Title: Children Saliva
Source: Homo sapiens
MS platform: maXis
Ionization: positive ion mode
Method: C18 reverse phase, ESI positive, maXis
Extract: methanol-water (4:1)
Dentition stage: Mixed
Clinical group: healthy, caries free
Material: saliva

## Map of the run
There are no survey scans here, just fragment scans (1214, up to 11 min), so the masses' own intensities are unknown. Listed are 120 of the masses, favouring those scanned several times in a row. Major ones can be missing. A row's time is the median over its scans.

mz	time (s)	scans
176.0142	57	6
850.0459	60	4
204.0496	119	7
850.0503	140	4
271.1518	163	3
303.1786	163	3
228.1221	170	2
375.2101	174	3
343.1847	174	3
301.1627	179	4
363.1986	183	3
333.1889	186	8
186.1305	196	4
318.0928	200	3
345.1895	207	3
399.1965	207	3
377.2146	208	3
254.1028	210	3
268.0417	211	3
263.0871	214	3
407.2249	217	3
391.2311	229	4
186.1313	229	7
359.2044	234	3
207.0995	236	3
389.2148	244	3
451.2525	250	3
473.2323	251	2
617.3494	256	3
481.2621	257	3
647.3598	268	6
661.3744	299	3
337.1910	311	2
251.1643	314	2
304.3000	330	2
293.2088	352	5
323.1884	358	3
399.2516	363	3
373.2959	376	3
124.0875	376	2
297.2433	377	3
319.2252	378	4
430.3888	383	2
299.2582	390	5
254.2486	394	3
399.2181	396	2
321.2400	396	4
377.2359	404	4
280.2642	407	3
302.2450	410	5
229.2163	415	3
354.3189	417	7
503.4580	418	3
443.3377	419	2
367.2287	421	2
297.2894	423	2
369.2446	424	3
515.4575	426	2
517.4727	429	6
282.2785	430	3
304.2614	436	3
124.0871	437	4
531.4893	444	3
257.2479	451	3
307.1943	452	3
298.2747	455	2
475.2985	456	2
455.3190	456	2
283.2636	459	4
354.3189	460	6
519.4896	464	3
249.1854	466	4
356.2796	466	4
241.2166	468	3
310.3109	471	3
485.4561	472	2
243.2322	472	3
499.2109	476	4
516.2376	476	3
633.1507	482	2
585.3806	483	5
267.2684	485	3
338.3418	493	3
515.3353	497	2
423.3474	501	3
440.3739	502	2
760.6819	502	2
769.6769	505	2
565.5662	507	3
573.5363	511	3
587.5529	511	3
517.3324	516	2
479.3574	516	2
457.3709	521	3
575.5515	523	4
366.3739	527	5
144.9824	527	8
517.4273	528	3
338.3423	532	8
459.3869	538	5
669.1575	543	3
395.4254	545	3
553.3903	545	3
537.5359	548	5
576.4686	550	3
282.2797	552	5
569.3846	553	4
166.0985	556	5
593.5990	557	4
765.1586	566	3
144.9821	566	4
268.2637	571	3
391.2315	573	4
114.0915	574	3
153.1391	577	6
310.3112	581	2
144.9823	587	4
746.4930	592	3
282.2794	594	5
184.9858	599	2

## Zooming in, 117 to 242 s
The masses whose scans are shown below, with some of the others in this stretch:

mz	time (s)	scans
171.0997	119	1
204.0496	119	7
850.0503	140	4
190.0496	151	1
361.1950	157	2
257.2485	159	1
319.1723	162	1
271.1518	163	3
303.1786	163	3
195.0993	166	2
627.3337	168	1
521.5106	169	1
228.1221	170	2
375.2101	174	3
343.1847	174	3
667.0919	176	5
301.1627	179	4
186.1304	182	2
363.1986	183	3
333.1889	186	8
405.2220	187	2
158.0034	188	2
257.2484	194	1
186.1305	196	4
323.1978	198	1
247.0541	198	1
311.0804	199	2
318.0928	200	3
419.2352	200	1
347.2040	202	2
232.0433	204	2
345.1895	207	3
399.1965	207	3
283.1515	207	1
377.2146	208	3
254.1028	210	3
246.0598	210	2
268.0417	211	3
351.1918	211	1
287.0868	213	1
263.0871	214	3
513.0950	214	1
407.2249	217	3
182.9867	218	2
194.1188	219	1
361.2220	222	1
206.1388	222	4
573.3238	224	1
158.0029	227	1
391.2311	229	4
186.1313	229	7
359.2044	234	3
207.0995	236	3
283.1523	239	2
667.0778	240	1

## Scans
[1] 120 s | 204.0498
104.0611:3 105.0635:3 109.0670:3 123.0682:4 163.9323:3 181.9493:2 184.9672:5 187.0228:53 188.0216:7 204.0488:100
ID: Composition C8H11FNO2S+; not identified further. Class: Benzene and substituted derivatives.
Assigned peaks:
  187.0228 C8H8FO2S+
  204.0488 C8H11FNO2S+ (precursor)

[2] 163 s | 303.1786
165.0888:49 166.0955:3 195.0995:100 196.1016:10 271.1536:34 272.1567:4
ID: Composition C11H23N6O4+; not identified further.
Assigned peaks:
  165.0888 C6H9N6+
  195.0995 C9H13N3O2+•

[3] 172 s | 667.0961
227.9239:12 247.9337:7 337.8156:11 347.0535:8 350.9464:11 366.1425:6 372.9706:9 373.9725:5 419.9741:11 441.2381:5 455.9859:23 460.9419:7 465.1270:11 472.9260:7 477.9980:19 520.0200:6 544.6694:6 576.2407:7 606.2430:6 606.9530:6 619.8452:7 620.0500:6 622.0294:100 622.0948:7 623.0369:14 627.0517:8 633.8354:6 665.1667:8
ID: No confident match or formula.

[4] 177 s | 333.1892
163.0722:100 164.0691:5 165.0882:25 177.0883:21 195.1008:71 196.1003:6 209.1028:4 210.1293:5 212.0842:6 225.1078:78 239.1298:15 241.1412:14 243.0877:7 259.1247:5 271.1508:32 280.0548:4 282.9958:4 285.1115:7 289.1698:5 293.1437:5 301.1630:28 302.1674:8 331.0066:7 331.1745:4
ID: Likely formula C12H24N6O5 ([M+H]+, ion C12H25N6O5+).
Assigned peaks:
  165.0882 C6H9N6+
  177.0883 C7H9N6+
  241.1412 C9H17N6O2+
  271.1508 C10H19N6O3+
  301.1630 C11H21N6O4+
Ranked candidates for C12H24N6O5 [M+H]+:
  COCN(COC)c1nc(NCO)nc(N(COC)COC)n1, p=47%
  COCNc1nc(N(CO)COC)nc(N(COC)COC)n1, p=30%
  none of these, p=23%

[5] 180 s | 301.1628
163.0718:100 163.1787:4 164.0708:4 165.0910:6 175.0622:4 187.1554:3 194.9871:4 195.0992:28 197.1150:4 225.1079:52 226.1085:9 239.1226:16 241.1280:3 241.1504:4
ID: Likely formula C11H20N6O4 ([M+H]+, ion C11H21N6O4+).
Assigned peaks:
  195.0992 C7H11N6O+
  225.1079 C8H13N6O2+
Ranked candidates:
  COCNc1nc(N(CO)COC)nc(N(CO)COC)n1 as [M+H-H2O]+, p=18%
  COCNc1nc(NC(C)=O)nc(N(COC)COC)n1 as [M+H]+, p=7%
  COCN(CO)c1nc(NCO)nc(N(COC)COC)n1 as [M+H-H2O]+, p=6%
  COCNc1nc(N(C)COC)nc(N(C=O)COC)n1 as [M+H]+, p=4%
  none of these, p=65%

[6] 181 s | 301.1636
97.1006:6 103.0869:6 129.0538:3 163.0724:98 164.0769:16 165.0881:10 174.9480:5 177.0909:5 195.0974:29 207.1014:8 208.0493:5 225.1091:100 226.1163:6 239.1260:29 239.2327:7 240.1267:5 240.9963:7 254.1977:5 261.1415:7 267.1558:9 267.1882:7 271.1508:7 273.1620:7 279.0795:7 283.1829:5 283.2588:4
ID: Likely formula C11H20N6O4 ([M+H]+, ion C11H21N6O4+).
Assigned peaks:
  97.1006 C7H13+
  103.0869 C4H11N2O+
  163.0724 C6H7N6+
  165.0881 C6H9N6+
  195.0974 C7H11N6O+
  225.1091 C8H13N6O2+
  239.1260 C9H15N6O2+
  271.1508 C10H19N6O3+
Ranked candidates:
  COCNc1nc(N(CO)COC)nc(N(CO)COC)n1 as [M+H-H2O]+, p=18%
  COCNc1nc(NC(C)=O)nc(N(COC)COC)n1 as [M+H]+, p=7%
  COCN(CO)c1nc(NCO)nc(N(COC)COC)n1 as [M+H-H2O]+, p=6%
  COCNc1nc(N(C)COC)nc(N(C=O)COC)n1 as [M+H]+, p=4%
  none of these, p=65%

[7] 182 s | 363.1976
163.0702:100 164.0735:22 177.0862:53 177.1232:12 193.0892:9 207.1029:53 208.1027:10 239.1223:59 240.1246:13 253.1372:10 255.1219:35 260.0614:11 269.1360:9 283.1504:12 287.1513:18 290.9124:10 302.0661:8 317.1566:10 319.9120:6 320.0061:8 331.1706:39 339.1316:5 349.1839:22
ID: Likely formula C13H26N6O6 ([M+H]+, ion C13H27N6O6+). Class: Organonitrogen compounds.
Assigned peaks:
  177.0862 C6H13N2O4+
  177.1232 C7H17N2O3+
  208.1027 C5H14N5O4+
  255.1219 C11H17N3O4+•
  269.1360 C10H17N6O3+
  283.1504 C11H19N6O3+
  317.1566 C11H21N6O5+
  331.1706 C12H23N6O5+
  349.1839 C12H25N6O6+
Ranked candidates for C13H26N6O6 [M+H]+:
  COCN(CO)c1nc(N(CO)COC)nc(N(COC)COC)n1, p=46%
  COCN(COC)c1nc(N(CO)CO)nc(N(COC)COC)n1, p=8%
  COCN(CO)c1nc(N(COC)COC)nc(N(CO)C(C)O)n1, p=4%
  none of these, p=42%

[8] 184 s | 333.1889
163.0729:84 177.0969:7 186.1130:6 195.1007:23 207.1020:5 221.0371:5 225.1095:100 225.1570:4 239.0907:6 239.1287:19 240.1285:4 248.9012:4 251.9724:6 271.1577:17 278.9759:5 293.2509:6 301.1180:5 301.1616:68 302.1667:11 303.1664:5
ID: Likely formula C12H24N6O5 ([M+H]+, ion C12H25N6O5+).
Assigned peaks:
  163.0729 C6H7N6+
  177.0969 C5H13N4O3+
  186.1130 C9H16NO3+
  225.1095 C10H15N3O3+•
  301.1616 C11H21N6O4+
Ranked candidates for C12H24N6O5 [M+H]+:
  COCN(COC)c1nc(NCO)nc(N(COC)COC)n1, p=47%
  COCNc1nc(N(CO)COC)nc(N(COC)COC)n1, p=30%
  none of these, p=23%

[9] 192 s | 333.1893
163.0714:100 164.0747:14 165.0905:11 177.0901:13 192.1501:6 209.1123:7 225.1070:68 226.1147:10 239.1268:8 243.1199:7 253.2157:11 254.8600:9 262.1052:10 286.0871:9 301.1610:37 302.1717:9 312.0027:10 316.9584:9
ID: Likely formula C12H24N6O5 ([M+H]+, ion C12H25N6O5+).
Assigned peaks:
  192.1501 C11H18N3+
  209.1123 C7H17N2O5+
  226.1147 C5H16N5O5+
  243.1199 C8H15N6O3+
  301.1610 C11H21N6O4+
Ranked candidates for C12H24N6O5 [M+H]+:
  COCN(COC)c1nc(NCO)nc(N(COC)COC)n1, p=47%
  COCNc1nc(N(CO)COC)nc(N(COC)COC)n1, p=30%
  none of these, p=23%

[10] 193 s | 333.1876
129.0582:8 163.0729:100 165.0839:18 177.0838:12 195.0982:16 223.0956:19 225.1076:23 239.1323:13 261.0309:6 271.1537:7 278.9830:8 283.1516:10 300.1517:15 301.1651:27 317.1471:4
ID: Likely formula C12H24N6O5 ([M+H]+, ion C12H25N6O5+).
Assigned peaks:
  163.0729 C6H7N6+
  195.0982 C6H15N2O5+
  223.0956 C10H13N3O3+•
  283.1516 C11H19N6O3+
  300.1517 C11H20N6O4+•
Ranked candidates for C12H24N6O5 [M+H]+:
  COCN(COC)c1nc(NCO)nc(N(COC)COC)n1, p=47%
  COCNc1nc(N(CO)COC)nc(N(COC)COC)n1, p=30%
  none of these, p=23%

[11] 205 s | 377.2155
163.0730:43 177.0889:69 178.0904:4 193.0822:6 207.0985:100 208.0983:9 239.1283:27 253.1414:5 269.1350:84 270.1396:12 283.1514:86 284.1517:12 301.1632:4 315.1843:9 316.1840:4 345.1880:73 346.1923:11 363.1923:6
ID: Level 3: C14H28N6O6 | [M+H]+ | O(C)CN(COC)c1nc(N(CO)COC)nc(N(COC)COC)n1 or isomer.
Assigned peaks:
  163.0730 C6H7N6+
  177.0889 C7H9N6+
  269.1350 C12H19N3O4+•
  283.1514 C11H19N6O3+

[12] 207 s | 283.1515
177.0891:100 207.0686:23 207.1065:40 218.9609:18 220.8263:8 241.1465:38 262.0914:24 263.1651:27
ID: Tentative composition C11H19N6O3+. May be an in-source fragment. Much of the strong signal is not assigned to this ion.

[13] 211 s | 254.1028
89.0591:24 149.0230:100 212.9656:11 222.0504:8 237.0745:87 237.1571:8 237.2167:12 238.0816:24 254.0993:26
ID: Likely formula C12H12O5 ([M+NH4]+, ion C12H16NO5+).
Assigned peaks:
  89.0591 C4H9O2+
  149.0230 C8H5O3+
  237.0745 C12H13O5+
  254.0993 C12H16NO5+ (precursor)
Ranked candidates for C12H12O5 [M+NH4]+:
  O=C1OCCOCCOC(=O)c2ccccc21, p=15%
  O=C1OCCOCCOC(=O)c2ccc1cc2, p=3%
  none of these, p=82%

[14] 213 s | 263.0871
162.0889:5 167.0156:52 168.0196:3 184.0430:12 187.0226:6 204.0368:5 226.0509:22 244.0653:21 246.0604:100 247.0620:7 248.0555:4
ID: Likely 4-(2-acetamidoethyl)benzenesulfonyl fluoride, CC(=O)NCCc1ccc(S(=O)(=O)F)cc1 (C10H12FNO3S, [M+NH4]+). Class: Benzene and substituted derivatives.
Assigned peaks:
  167.0156 C8H7O2S+
  187.0226 C8H8FO2S+
  246.0604 C10H13FNO3S+
Ranked candidates for C10H12FNO3S [M+NH4]+:
  4-(2-acetamidoethyl)benzenesulfonyl fluoride, CC(=O)NCCc1ccc(S(=O)(=O)F)cc1, p=74%
  none of these, p=26%

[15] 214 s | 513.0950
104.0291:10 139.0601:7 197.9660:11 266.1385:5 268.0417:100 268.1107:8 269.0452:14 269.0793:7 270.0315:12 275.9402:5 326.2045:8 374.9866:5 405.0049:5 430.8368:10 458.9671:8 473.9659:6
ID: Elutes with scan 14, and together they fit one molecule, C10H12FNO3S, as [M+NH4]+ there and [2M+Na]+ here. Tentatively 4-(2-acetamidoethyl)benzenesulfonyl fluoride, CC(=O)NCCc1ccc(S(=O)(=O)F)cc1 (C10H12FNO3S, [2M+Na]+). This ion alone may not settle the call.
Assigned peaks:
  139.0601 C4H11O5+
  374.9866 C11H10F2N2NaO5S2+

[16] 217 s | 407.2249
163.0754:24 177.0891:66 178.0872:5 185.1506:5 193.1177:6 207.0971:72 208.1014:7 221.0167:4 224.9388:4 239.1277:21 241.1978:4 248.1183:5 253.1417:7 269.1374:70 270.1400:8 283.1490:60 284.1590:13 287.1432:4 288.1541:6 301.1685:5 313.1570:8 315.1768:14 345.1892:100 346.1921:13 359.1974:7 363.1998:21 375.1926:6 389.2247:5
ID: Tentative composition C15H31N6O7+.
Assigned peaks:
  163.0754 C10H11O2+
  177.0891 C7H9N6+
  178.0872 C10H12NO2+
  185.1506 C7H17N6+
  193.1177 C7H17N2O4+
  207.0971 C7H15N2O5+
  283.1490 C10H23N2O7+
  288.1541 C12H22N3O5+
  315.1768 C12H23N6O4+
Ranked candidates for C15H30N6O7 [M+H]+:
  COCOCN(COC)c1nc(N(CO)COC)nc(N(COC)COC)n1, p=26%
  none of these, p=74%

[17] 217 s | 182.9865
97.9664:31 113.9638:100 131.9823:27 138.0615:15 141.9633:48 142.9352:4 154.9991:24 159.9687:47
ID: Likely inorganic or metal-containing ion.

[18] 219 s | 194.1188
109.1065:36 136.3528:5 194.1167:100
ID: Tentative composition C11H16NO2+. A better scan would help confirm this.

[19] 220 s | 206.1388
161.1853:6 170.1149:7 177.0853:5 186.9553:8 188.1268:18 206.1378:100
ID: Likely formula C9H19NO4 ([M+H]+, ion C9H20NO4+).

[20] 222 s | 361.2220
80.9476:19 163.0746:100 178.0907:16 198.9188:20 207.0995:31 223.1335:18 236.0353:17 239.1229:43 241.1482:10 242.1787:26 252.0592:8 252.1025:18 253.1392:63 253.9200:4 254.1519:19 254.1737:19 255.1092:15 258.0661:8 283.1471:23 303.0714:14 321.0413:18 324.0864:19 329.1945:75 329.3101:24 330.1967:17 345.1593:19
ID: Likely formula C14H28N6O5 ([M+H]+, ion C14H29N6O5+). A better scan would help confirm this.
Assigned peaks:
  163.0746 C10H11O2+
  254.1737 C12H22N4O2+•
  329.1945 C13H25N6O4+
Ranked candidates for C14H28N6O5 [M+H]+:
  CCN(COC)c1nc(N(CO)COC)nc(N(COC)COC)n1, p=7%
  COCN(COC)c1nc(N(C)CCO)nc(N(COC)COC)n1, p=3%
  COCN(C)c1nc(N(CCO)COC)nc(N(COC)COC)n1, p=3%
  COCN(C)c1nc(N(CCO)COC)nc(N(CCO)COC)n1, p=3%
  none of these, p=84%

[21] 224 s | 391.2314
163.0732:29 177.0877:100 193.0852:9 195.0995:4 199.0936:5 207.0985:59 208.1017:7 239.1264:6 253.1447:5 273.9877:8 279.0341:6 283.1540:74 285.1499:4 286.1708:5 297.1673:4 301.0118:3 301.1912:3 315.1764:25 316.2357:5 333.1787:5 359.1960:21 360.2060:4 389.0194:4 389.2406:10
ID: C15H30N6O6, [M+H]+: Hexa(methoxymethyl)melamine or an isomer (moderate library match). COCN(COC)c1nc(N(COC)COC)nc(N(COC)COC)n1. (Organic nitrogen compounds > Organonitrogen compounds).
Assigned peaks:
  283.1540 C13H21N3O4+•
  315.1764 C12H23N6O4+

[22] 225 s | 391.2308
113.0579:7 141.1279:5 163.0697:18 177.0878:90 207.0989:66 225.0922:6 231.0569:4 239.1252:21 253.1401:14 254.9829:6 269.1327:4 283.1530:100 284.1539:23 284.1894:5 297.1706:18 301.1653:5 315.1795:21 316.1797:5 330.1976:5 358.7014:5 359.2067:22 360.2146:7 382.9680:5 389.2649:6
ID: C15H30N6O6, [M+H]+: Hexa(methoxymethyl)melamine or an isomer (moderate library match). COCN(COC)c1nc(N(COC)COC)nc(N(COC)COC)n1. Class: Organic nitrogen compounds / Organonitrogen compounds.
Assigned peaks:
  207.0989 C8H11N6O+
  253.1401 C9H21N2O6+
  283.1530 C13H21N3O4+•

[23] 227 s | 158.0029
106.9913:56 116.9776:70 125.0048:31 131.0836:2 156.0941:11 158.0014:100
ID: Likely inorganic or metal-containing ion. A better scan would help confirm this.

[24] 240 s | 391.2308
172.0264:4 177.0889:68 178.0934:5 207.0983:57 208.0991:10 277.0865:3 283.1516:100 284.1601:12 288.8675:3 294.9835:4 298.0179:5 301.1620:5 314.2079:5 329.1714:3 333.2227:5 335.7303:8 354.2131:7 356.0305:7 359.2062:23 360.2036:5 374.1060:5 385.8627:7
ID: C15H30N6O6, [M+H]+: Hexa(methoxymethyl)melamine or an isomer (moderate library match). COCN(COC)c1nc(N(COC)COC)nc(N(COC)COC)n1. Class: Organonitrogen compounds.
Assigned peaks:
  177.0889 C7H9N6+
  283.1516 C13H21N3O4+•
  301.1620 C11H21N6O4+

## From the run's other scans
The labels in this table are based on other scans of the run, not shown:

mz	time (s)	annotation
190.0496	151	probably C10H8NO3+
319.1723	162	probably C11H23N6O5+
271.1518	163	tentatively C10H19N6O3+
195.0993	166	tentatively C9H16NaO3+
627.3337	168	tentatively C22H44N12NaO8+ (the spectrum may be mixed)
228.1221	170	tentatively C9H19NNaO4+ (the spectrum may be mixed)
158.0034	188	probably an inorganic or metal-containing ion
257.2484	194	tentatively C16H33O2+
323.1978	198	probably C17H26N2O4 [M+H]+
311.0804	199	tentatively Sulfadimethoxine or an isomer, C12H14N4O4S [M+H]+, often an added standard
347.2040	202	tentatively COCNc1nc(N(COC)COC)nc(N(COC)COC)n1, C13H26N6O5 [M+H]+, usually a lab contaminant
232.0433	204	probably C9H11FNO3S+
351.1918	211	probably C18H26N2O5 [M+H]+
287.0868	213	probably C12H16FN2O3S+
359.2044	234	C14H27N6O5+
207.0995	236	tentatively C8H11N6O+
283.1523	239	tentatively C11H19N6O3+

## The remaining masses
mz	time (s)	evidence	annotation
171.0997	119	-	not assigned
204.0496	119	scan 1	C8H11FNO2S+
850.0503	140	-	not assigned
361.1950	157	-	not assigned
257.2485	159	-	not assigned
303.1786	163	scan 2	C11H23N6O4+
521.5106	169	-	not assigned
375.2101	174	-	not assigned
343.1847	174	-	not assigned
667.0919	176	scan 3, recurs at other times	not assigned (perhaps background, or a peak's tail)
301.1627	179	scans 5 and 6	probably C11H20N6O4 [M+H]+
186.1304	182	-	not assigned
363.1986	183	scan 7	probably C13H26N6O6 [M+H]+
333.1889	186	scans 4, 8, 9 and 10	probably C12H24N6O5 [M+H]+
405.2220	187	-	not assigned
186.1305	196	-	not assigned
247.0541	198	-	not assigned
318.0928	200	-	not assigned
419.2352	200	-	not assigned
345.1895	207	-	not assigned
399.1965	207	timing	probably [M+Na]+ of the molecule that gives 377.2146 (tentatively COCN(CO)c1nc(N(COC)COC)nc(N(COC)COC)n1 or an isomer), usually a lab contaminant
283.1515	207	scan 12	tentatively C11H19N6O3+ (the spectrum may be mixed)
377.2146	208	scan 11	tentatively COCN(CO)c1nc(N(COC)COC)nc(N(COC)COC)n1 or an isomer, C14H28N6O6 [M+H]+, usually a lab contaminant
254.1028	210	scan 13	probably C12H12O5 [M+NH4]+
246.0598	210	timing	probably [M+H]+ of the molecule that gives 263.0871 (likely 4-(2-acetamidoethyl)benzenesulfonyl fluoride)
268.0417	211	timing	probably [M+Na]+ of the molecule that gives 263.0871 (likely 4-(2-acetamidoethyl)benzenesulfonyl fluoride)
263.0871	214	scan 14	likely 4-(2-acetamidoethyl)benzenesulfonyl fluoride, C10H12FNO3S [M+NH4]+
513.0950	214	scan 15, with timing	probably [2M+Na]+ of the molecule that gives 263.0871 (likely 4-(2-acetamidoethyl)benzenesulfonyl fluoride)
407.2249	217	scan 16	tentatively C15H31N6O7+
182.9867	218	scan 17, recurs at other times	probably an inorganic or metal-containing ion (perhaps background, or a peak's tail)
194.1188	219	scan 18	tentatively C11H16NO2+
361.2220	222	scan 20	probably C14H28N6O5 [M+H]+
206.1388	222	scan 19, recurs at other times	probably C9H19NO4 [M+H]+ (perhaps background, or a peak's tail)
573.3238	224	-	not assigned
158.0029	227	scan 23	probably an inorganic or metal-containing ion
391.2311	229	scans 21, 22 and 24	tentatively Hexa(methoxymethyl)melamine or an isomer, C15H30N6O6 [M+H]+, usually a lab contaminant
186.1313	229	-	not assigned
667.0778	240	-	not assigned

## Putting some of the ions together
- At 208 s, 2 masses probably come from one molecule, tentatively COCN(CO)c1nc(N(COC)COC)nc(N(COC)COC)n1 or an isomer (C14H28N6O6), usually a lab contaminant: 377.2146 [M+H]+ and 399.1965 [M+Na]+.
- At 214 s, 4 masses probably come from one molecule, likely 4-(2-acetamidoethyl)benzenesulfonyl fluoride (C10H12FNO3S): 263.0871 [M+NH4]+, 246.0598 [M+H]+, 268.0417 [M+Na]+ and 513.0950 [2M+Na]+.